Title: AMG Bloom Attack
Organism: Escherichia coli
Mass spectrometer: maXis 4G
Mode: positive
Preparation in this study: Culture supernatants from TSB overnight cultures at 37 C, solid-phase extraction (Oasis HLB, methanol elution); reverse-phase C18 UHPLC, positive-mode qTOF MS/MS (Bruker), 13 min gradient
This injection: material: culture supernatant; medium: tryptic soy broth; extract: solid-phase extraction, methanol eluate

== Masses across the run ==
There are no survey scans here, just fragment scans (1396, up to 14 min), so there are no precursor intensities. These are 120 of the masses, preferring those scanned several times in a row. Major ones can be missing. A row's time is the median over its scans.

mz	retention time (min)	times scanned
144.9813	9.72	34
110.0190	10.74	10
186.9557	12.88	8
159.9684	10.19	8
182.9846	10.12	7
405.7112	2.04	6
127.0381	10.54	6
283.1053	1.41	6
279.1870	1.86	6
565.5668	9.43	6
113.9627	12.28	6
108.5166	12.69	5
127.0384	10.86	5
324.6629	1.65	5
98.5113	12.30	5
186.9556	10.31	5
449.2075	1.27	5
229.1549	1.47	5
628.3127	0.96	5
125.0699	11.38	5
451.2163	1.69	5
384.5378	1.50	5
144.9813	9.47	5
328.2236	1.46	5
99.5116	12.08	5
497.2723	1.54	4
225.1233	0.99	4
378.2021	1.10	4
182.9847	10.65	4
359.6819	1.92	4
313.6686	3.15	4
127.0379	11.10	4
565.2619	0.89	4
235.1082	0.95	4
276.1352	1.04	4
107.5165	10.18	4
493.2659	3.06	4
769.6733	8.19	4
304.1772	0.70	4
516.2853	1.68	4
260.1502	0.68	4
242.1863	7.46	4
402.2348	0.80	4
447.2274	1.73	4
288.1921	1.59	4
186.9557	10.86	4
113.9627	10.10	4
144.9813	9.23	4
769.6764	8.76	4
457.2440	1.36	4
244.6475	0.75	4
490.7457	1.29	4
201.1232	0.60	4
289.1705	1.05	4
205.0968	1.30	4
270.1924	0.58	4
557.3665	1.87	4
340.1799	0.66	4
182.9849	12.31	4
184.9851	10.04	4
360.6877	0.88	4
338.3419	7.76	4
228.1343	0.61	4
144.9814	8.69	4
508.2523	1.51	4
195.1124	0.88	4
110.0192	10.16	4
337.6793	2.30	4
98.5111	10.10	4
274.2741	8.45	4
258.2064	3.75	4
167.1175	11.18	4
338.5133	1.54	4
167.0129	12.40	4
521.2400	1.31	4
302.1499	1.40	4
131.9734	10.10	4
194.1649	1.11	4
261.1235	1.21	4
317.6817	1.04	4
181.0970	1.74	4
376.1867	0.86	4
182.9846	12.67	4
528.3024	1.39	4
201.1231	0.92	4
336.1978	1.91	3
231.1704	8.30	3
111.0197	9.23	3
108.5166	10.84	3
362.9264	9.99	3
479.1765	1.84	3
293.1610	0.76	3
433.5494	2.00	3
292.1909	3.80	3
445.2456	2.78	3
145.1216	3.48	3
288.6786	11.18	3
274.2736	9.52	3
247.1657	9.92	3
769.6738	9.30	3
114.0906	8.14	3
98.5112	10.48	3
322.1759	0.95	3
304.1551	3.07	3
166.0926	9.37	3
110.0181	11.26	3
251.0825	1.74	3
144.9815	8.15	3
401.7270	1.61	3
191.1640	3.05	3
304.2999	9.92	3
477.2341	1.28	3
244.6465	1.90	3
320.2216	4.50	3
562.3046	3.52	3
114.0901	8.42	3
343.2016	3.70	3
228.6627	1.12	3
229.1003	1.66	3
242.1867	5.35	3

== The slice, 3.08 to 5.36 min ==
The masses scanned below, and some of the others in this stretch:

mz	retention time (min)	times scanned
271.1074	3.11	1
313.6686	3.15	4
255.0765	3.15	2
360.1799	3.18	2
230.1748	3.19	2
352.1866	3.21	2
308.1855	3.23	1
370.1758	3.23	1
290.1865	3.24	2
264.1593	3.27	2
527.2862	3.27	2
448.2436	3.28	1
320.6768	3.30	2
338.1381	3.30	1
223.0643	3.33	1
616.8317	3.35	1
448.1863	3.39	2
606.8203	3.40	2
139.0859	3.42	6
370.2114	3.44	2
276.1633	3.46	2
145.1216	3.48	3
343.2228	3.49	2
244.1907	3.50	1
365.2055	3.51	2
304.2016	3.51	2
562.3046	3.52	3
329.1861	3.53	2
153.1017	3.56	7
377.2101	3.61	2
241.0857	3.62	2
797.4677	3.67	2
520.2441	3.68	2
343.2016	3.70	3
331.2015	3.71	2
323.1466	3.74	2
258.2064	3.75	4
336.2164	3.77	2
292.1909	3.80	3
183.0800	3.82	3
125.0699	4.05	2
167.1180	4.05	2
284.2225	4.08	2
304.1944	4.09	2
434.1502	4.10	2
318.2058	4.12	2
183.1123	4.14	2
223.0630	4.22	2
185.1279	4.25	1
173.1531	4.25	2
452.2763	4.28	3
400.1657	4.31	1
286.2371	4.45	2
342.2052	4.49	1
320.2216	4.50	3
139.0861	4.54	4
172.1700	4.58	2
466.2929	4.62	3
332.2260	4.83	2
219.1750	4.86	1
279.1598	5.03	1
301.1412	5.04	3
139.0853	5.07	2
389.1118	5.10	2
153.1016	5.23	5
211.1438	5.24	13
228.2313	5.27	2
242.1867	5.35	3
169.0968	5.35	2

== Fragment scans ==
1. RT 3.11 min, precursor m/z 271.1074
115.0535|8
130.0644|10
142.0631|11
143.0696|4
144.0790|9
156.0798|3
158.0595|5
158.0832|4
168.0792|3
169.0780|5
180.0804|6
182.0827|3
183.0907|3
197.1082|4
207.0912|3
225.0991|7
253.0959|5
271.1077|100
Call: Likely formula C15H14N2O3 ([M+H]+, ion C15H15N2O3+).

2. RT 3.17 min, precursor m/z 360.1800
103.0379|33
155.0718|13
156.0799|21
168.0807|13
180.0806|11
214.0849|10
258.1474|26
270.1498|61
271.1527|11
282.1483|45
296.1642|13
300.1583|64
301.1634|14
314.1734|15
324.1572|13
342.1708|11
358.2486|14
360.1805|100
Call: Likely formula C20H25NO5 ([M+H]+, ion C20H26NO5+).

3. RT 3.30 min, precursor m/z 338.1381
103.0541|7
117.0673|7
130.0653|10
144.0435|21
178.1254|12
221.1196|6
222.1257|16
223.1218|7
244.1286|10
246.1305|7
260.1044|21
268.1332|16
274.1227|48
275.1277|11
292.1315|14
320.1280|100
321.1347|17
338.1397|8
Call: Composition C20H20NO4+; not identified further.

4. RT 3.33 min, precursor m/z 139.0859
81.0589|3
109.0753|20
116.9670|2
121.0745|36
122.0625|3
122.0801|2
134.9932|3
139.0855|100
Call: Fragment formulas: 121.0745 C7H9N2+, 109.0753 C6H9N2+. Likely formula C7H10N2O ([M+H]+, ion C7H11N2O+).
Candidates for C7H10N2O [M+H]+, with the chance of each:
- 2-(3-methylpyrazin-2-yl)ethanol, Cc1nccnc1CCO (0.23)
- 2-(6-methylpyrazin-2-yl)ethanol, Cc1cncc(CCO)n1 (0.21)
- 2-(5-methylpyrazin-2-yl)ethanol, Cc1cnc(CCO)cn1 (0.05)
- 3-(2-methyl-1H-imidazol-5-yl)prop-2-en-1-ol, Cc1ncc(C=CCO)[nH]1 (0.03)
- something else (0.48)

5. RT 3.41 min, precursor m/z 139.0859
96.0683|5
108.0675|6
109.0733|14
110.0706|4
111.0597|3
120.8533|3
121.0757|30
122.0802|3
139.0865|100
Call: Likely formula C7H10N2O ([M+H]+, ion C7H11N2O+).
Candidates for C7H10N2O [M+H]+, with the chance of each:
- 2-(3-methylpyrazin-2-yl)ethanol, Cc1nccnc1CCO (0.23)
- 2-(6-methylpyrazin-2-yl)ethanol, Cc1cncc(CCO)n1 (0.21)
- 2-(5-methylpyrazin-2-yl)ethanol, Cc1cnc(CCO)cn1 (0.05)
- 3-(2-methyl-1H-imidazol-5-yl)prop-2-en-1-ol, Cc1ncc(C=CCO)[nH]1 (0.03)
- something else (0.48)

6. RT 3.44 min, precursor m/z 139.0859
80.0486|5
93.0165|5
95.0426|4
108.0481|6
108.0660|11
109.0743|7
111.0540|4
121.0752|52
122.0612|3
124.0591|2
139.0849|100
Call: Assigned ions: 121.0752 C7H9N2+, 109.0743 C6H9N2+, 80.0486 C5H6N+. Likely formula C7H10N2O ([M+H]+, ion C7H11N2O+).
Candidates for C7H10N2O [M+H]+, with the chance of each:
- 2-(3-methylpyrazin-2-yl)ethanol, Cc1nccnc1CCO (0.22)
- 2-(6-methylpyrazin-2-yl)ethanol, Cc1cncc(CCO)n1 (0.21)
- 2-(5-methylpyrazin-2-yl)ethanol, Cc1cnc(CCO)cn1 (0.05)
- 3-(2-methyl-1H-imidazol-5-yl)prop-2-en-1-ol, Cc1ncc(C=CCO)[nH]1 (0.03)
- something else (0.49)

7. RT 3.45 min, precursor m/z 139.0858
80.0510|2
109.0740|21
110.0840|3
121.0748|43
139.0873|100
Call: Fragment formulas: 121.0748 C7H9N2+, 109.0740 C6H9N2+. Likely formula C7H10N2O ([M+H]+, ion C7H11N2O+).
Candidates for C7H10N2O [M+H]+, with the chance of each:
- 2-(3-methylpyrazin-2-yl)ethanol, Cc1nccnc1CCO (0.23)
- 2-(6-methylpyrazin-2-yl)ethanol, Cc1cncc(CCO)n1 (0.21)
- 2-(5-methylpyrazin-2-yl)ethanol, Cc1cnc(CCO)cn1 (0.05)
- 3-(2-methyl-1H-imidazol-5-yl)prop-2-en-1-ol, Cc1ncc(C=CCO)[nH]1 (0.03)
- something else (0.48)

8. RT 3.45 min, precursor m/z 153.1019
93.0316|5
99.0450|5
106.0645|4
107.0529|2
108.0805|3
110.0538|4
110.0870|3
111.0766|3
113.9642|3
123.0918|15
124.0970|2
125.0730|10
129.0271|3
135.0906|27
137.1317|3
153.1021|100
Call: Fragments: 135.0906 C8H11N2+, 123.0918 C7H11N2+, 106.0645 C7H8N+, 93.0316 C6H5O+. Likely formula C8H12N2O ([M+H]+, ion C8H13N2O+).
Candidates for C8H12N2O [M+H]+, with the chance of each:
- CC1(C)c2cc(N)n(c2)C1O (0.10)
- CCCc1cncc(CO)n1 (in silico) (0.03)
- something else (0.87)

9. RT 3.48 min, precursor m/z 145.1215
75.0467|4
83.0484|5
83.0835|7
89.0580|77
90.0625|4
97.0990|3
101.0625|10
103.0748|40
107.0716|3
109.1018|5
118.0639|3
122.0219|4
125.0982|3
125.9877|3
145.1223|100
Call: Assigned product ions: 109.1018 C8H13+, 103.0748 C5H11O2+, 83.0835 C6H11+, 83.0484 C5H7O+. Likely formula C8H16O2 ([M+H]+, ion C8H17O2+).
Candidates for C8H16O2 [M+H]+, with the chance of each:
- octanoate, CCCCCCCC(=O)O (0.35)
- Methyl heptanoate, CCCCCCC(=O)OC (0.16)
- 6-Methylheptanoic acid, CC(C)CCCCC(=O)O (0.05)
- 2-Methylheptanoic acid, CCCCCC(C)C(=O)O (0.04)
- 5-Methylheptanoic acid, CCC(C)CCCC(=O)O (0.04)
- something else (0.36)

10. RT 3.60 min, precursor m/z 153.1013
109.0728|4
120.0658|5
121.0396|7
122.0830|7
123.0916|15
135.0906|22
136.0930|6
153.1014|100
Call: Peaks explained: 135.0906 C8H11N2+, 123.0916 C7H11N2+. Likely formula C8H12N2O ([M+H]+, ion C8H13N2O+).

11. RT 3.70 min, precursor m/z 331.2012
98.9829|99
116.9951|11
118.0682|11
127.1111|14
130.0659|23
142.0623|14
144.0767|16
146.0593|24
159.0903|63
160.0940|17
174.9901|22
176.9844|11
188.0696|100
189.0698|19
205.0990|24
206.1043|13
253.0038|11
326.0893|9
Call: Likely formula C19H26N2O3 ([M+H]+, ion C19H27N2O3+). Class: Carboxylic acids and derivatives.

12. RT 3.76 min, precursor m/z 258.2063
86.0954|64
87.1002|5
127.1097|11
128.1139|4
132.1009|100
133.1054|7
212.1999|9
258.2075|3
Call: Assigned ions: 132.1009 C6H14NO2+, 127.1097 C8H15O+, 86.0954 C5H12N+. Likely formula C14H27NO3 ([M+H]+, ion C14H28NO3+). Class: Carboxylic acids and derivatives.
Candidates for C14H27NO3 [M+H]+, with the chance of each:
- Leu-C8:0, CCCCCCCC(=O)NC(CC(C)C)C(=O)O (0.14)
- 3-methyl-2-(octanoylamino)pentanoic acid, CCCCCCCC(=O)NC(C(=O)O)C(C)CC (in silico) (0.06)
- something else (0.80)

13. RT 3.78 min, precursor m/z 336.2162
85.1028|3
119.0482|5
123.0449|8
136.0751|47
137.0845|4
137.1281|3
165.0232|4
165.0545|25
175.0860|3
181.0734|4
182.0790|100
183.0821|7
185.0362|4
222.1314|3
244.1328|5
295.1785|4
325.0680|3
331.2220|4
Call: Formula C19H29NO4, ion [M+H]+. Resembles C10:0 N-Acyl Tyrosine (CCCCCCCCCC(=O)NC(Cc1ccc(O)cc1)C(=O)O) but not peak for peak; possibly an isomer.

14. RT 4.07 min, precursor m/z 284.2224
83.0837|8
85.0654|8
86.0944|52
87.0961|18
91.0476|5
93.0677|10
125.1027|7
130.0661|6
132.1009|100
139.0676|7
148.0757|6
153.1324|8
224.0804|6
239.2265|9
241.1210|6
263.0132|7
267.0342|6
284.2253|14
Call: Likely formula C16H29NO3 ([M+H]+, ion C16H30NO3+). Class: Carboxylic acids and derivatives.

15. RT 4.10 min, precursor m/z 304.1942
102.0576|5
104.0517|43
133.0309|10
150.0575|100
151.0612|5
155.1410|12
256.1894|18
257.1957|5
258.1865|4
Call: The precursor loses CH4S (methanethiol) to 256.1894. Level 3: C15H29NO3S | [M+H]+ | CCCCCCCCCC(=O)NC(CCSC)C(=O)O or isomer

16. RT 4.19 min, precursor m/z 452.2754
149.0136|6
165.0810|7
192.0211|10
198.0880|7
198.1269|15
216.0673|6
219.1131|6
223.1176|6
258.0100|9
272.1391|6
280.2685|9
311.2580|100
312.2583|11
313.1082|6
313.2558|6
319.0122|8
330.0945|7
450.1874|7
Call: Fragments are those of a lysophosphatidylethanolamine. Mass fits LPE 16:1, C21H42NO7P, as [M+H]+.

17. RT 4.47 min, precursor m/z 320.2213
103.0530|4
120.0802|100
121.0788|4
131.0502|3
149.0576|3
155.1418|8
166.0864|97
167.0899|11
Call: Formula C19H29NO3, ion [M+H]+. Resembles Phe-C10:0 (CCCCCCCCCC(=O)NC(Cc1ccccc1)C(=O)O) but not peak for peak; possibly an isomer.

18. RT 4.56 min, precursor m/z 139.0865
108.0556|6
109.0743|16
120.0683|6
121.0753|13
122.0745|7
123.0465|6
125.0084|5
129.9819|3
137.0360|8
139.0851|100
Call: Likely formula C7H10N2O ([M+H]+, ion C7H11N2O+).
Candidates for C7H10N2O [M+H]+, with the chance of each:
- 4,4a,5,8-tetrahydro-2H-pyrido[2,3-d][1,3]oxazine, C1=CNC2=NCOCC2C1 (0.14)
- (1-ethenyl-5-methylpyrazol-4-yl)methanol, C=Cn1ncc(CO)c1C (0.05)
- (5,6-dimethylpyridazin-4-yl)methanol, Cc1nncc(CO)c1C (0.05)
- something else (0.76)

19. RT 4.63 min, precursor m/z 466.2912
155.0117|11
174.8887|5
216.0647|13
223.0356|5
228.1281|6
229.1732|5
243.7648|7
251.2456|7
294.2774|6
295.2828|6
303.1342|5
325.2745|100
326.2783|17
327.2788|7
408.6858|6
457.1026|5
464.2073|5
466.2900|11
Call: Assigned ions: 325.2745 C20H37O3+, 294.2774 C19H36NO+. Fragments are those of a lysophosphatidylethanolamine. Mass fits LPE 17:1, C22H44NO7P, as [M+H]+. The chain is known only by its carbons and double bonds.

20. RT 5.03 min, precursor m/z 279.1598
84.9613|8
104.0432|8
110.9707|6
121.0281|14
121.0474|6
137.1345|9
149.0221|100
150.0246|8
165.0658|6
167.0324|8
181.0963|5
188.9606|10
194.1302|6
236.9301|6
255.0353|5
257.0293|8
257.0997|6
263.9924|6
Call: Likely formula C16H22O4 ([M+H]+, ion C16H23O4+).
Candidates for C16H22O4 [M+H]+, with the chance of each:
- Octyl hydrogen phthalate, CCCCCCCCOC(=O)c1ccccc1C(=O)O (0.07)
- Diisobutyl phthalate, CC(C)COC(=O)c1ccccc1C(=O)OCC(C)C (0.05)
- something else (0.88)

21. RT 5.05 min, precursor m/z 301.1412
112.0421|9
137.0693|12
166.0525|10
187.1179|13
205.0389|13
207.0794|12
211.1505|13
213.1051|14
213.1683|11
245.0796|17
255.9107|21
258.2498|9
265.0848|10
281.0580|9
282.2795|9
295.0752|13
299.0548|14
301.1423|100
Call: Elutes with scan 20, and the two masses fit one molecule, C16H22O4, as [M+H]+ there and [M+Na]+ here. That would make the ion C16H22NaO4+.

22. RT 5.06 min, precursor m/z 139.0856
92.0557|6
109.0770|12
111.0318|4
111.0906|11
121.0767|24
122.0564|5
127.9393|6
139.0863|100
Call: Precursor loses CO to 111.0906. Peaks explained: 121.0767 C7H9N2+, 109.0770 C6H9N2+. Likely formula C7H10N2O ([M+H]+, ion C7H11N2O+).
Candidates for C7H10N2O [M+H]+, with the chance of each:
- 2-(6-methylpyrazin-2-yl)ethanol, Cc1cncc(CCO)n1 (0.03)
- (5-cyclopropyl-1H-imidazol-2-yl)methanol, OCc1ncc(C2CC2)[nH]1 (0.03)
- 3-(1H-imidazol-2-yl)but-3-en-1-ol, C=C(CCO)c1ncc[nH]1 (0.03)
- 2-(2-methylidene-1H-pyrazin-3-yl)ethanol, C=C1NC=CN=C1CCO (0.03)
- 3-(2-methyl-1H-imidazol-5-yl)prop-2-en-1-ol, Cc1ncc(C=CCO)[nH]1 (0.03)
- something else (0.85)

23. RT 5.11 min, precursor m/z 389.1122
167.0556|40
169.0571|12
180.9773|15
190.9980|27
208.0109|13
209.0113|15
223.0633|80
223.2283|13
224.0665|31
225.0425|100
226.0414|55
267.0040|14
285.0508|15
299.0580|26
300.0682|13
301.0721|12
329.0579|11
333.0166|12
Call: Likely siloxane background ion.

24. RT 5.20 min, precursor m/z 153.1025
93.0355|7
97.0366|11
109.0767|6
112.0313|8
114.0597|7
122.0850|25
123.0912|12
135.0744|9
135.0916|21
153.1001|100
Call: Precursor loses H2O to 135.0916. Assigned ions: 135.0916 C8H11N2+, 109.0767 C6H9N2+. Tentative composition C8H13N2O+.

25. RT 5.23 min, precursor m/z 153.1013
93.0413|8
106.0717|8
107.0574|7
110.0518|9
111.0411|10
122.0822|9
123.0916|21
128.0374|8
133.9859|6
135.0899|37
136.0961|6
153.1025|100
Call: Precursor loses H2O to 135.0899. Composition C8H13N2O+; not identified further. A better scan would help confirm this.

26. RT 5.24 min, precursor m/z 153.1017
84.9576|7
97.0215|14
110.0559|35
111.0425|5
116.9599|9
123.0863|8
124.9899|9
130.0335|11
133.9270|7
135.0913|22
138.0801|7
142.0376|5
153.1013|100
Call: Precursor loses H2O to 135.0913. Composition C8H13N2O+; not identified further. A better scan would help confirm this.

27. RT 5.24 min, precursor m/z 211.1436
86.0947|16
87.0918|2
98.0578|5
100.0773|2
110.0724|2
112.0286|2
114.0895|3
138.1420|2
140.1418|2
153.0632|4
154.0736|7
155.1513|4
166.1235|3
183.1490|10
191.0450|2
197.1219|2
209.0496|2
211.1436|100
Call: Precursor loses CO to 183.1490. Tentatively Cyclo(proline-leucine), CC(C)CC1NC(=O)C2CCCN2C1=O or a related isomer (C11H18N2O2, [M+H]+). Class: Carboxylic acids and derivatives.

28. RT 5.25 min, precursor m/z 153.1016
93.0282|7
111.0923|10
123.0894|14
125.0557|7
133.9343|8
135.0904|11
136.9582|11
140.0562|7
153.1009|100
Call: Precursor loses H2O to 135.0904, CH2O to 123.0894. Composition C8H13N2O+; not identified further. A better scan would help confirm this.

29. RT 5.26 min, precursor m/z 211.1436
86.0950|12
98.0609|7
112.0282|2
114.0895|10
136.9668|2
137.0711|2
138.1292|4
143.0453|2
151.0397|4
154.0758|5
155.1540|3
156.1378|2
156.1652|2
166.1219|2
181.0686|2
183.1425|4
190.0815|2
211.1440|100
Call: Precursor loses CH3NO to 166.1219. Assigned ions: 114.0895 C6H12NO+, 98.0609 C5H8NO+, 86.0950 C5H12N+. Tentatively Cyclo(proline-leucine), CC(C)CC1NC(=O)C2CCCN2C1=O or a related isomer (C11H18N2O2, [M+H]+).

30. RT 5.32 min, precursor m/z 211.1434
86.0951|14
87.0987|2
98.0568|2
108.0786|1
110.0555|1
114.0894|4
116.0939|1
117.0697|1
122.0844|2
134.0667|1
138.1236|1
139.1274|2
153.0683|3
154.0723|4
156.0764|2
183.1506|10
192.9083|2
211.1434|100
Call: Tentatively Cyclo(proline-leucine), CC(C)CC1NC(=O)C2CCCN2C1=O or a related isomer (C11H18N2O2, [M+H]+).

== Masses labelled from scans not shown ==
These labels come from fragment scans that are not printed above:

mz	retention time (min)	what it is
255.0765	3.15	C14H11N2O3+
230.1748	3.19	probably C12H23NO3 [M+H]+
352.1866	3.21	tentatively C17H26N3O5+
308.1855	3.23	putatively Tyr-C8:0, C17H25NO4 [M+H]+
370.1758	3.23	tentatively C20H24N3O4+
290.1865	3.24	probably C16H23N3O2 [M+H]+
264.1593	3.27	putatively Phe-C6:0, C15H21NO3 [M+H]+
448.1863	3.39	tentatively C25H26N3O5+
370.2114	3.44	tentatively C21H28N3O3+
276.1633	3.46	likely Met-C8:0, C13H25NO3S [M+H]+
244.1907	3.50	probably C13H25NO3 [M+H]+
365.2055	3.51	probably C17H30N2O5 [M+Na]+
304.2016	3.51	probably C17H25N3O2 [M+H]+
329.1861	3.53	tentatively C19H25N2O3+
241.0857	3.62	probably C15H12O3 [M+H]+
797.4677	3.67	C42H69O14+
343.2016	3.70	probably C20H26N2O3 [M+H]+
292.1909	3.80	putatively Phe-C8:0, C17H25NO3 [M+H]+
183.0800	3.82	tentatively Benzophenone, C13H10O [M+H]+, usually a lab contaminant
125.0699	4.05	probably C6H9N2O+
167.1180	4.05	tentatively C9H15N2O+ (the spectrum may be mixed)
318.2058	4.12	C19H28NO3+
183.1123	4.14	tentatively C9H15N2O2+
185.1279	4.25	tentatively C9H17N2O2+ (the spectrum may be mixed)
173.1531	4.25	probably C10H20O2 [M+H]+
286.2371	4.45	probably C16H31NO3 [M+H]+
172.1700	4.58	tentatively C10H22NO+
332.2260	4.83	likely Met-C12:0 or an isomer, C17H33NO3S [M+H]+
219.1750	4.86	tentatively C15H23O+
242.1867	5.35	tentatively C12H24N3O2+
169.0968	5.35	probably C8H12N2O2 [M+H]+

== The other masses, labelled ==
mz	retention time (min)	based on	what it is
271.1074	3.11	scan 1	probably C15H14N2O3 [M+H]+
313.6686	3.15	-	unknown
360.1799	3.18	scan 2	probably C20H25NO5 [M+H]+
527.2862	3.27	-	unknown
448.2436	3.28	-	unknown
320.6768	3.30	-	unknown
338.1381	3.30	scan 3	C20H20NO4+
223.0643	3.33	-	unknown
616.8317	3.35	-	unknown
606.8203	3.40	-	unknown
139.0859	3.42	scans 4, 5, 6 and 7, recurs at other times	probably C7H10N2O [M+H]+ (perhaps background, or a peak's tail)
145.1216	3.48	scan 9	probably C8H16O2 [M+H]+
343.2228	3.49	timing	probably [M+H]+ of the molecule that gives 365.2055 (C17H30N2O5)
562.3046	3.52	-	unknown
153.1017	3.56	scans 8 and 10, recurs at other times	probably C8H12N2O [M+H]+ (perhaps background, or a peak's tail)
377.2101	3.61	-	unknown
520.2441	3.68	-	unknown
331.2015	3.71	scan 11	probably C19H26N2O3 [M+H]+
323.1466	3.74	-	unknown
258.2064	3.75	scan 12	probably C14H27NO3 [M+H]+
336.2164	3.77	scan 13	tentatively C10:0 N-Acyl Tyrosine or an isomer, C19H29NO4 [M+H]+
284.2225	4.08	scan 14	probably C16H29NO3 [M+H]+
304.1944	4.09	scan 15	tentatively CCCCCCCCCC(=O)NC(CCSC)C(=O)O or an isomer, C15H29NO3S [M+H]+
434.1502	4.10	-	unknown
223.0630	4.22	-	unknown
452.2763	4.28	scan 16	LPE 16:1, C21H42NO7P [M+H]+
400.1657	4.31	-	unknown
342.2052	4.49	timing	probably [M+Na]+ of the molecule that gives 320.2216 (tentatively Phe-C10:0 or an isomer)
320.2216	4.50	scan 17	tentatively Phe-C10:0 or an isomer, C19H29NO3 [M+H]+
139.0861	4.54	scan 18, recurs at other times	probably C7H10N2O [M+H]+ (perhaps background, or a peak's tail)
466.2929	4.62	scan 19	LPE 17:1, C22H44NO7P [M+H]+
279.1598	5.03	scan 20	probably C16H22O4 [M+H]+
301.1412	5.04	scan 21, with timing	probably [M+Na]+ of the molecule that gives 279.1598 (C16H22O4)
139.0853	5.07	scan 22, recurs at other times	probably C7H10N2O [M+H]+ (perhaps background, or a peak's tail)
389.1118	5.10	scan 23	probably a siloxane background ion
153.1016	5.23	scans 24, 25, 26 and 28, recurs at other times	tentatively C8H13N2O+ (perhaps background, or a peak's tail)
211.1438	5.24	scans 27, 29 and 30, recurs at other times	tentatively Cyclo(proline-leucine) or an isomer, C11H18N2O2 [M+H]+ (perhaps background, or a peak's tail)
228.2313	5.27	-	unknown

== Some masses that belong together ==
- At 3.51 min, 2 masses probably come from one molecule, C17H30N2O5: 365.2055 [M+Na]+ and 343.2228 [M+H]+.
- At 4.50 min, 2 masses probably come from one molecule, tentatively Phe-C10:0 or an isomer (C19H29NO3): 320.2216 [M+H]+ and 342.2052 [M+Na]+.
- At 5.03 min, 2 masses probably come from one molecule, C16H22O4: 279.1598 [M+H]+ and 301.1412 [M+Na]+.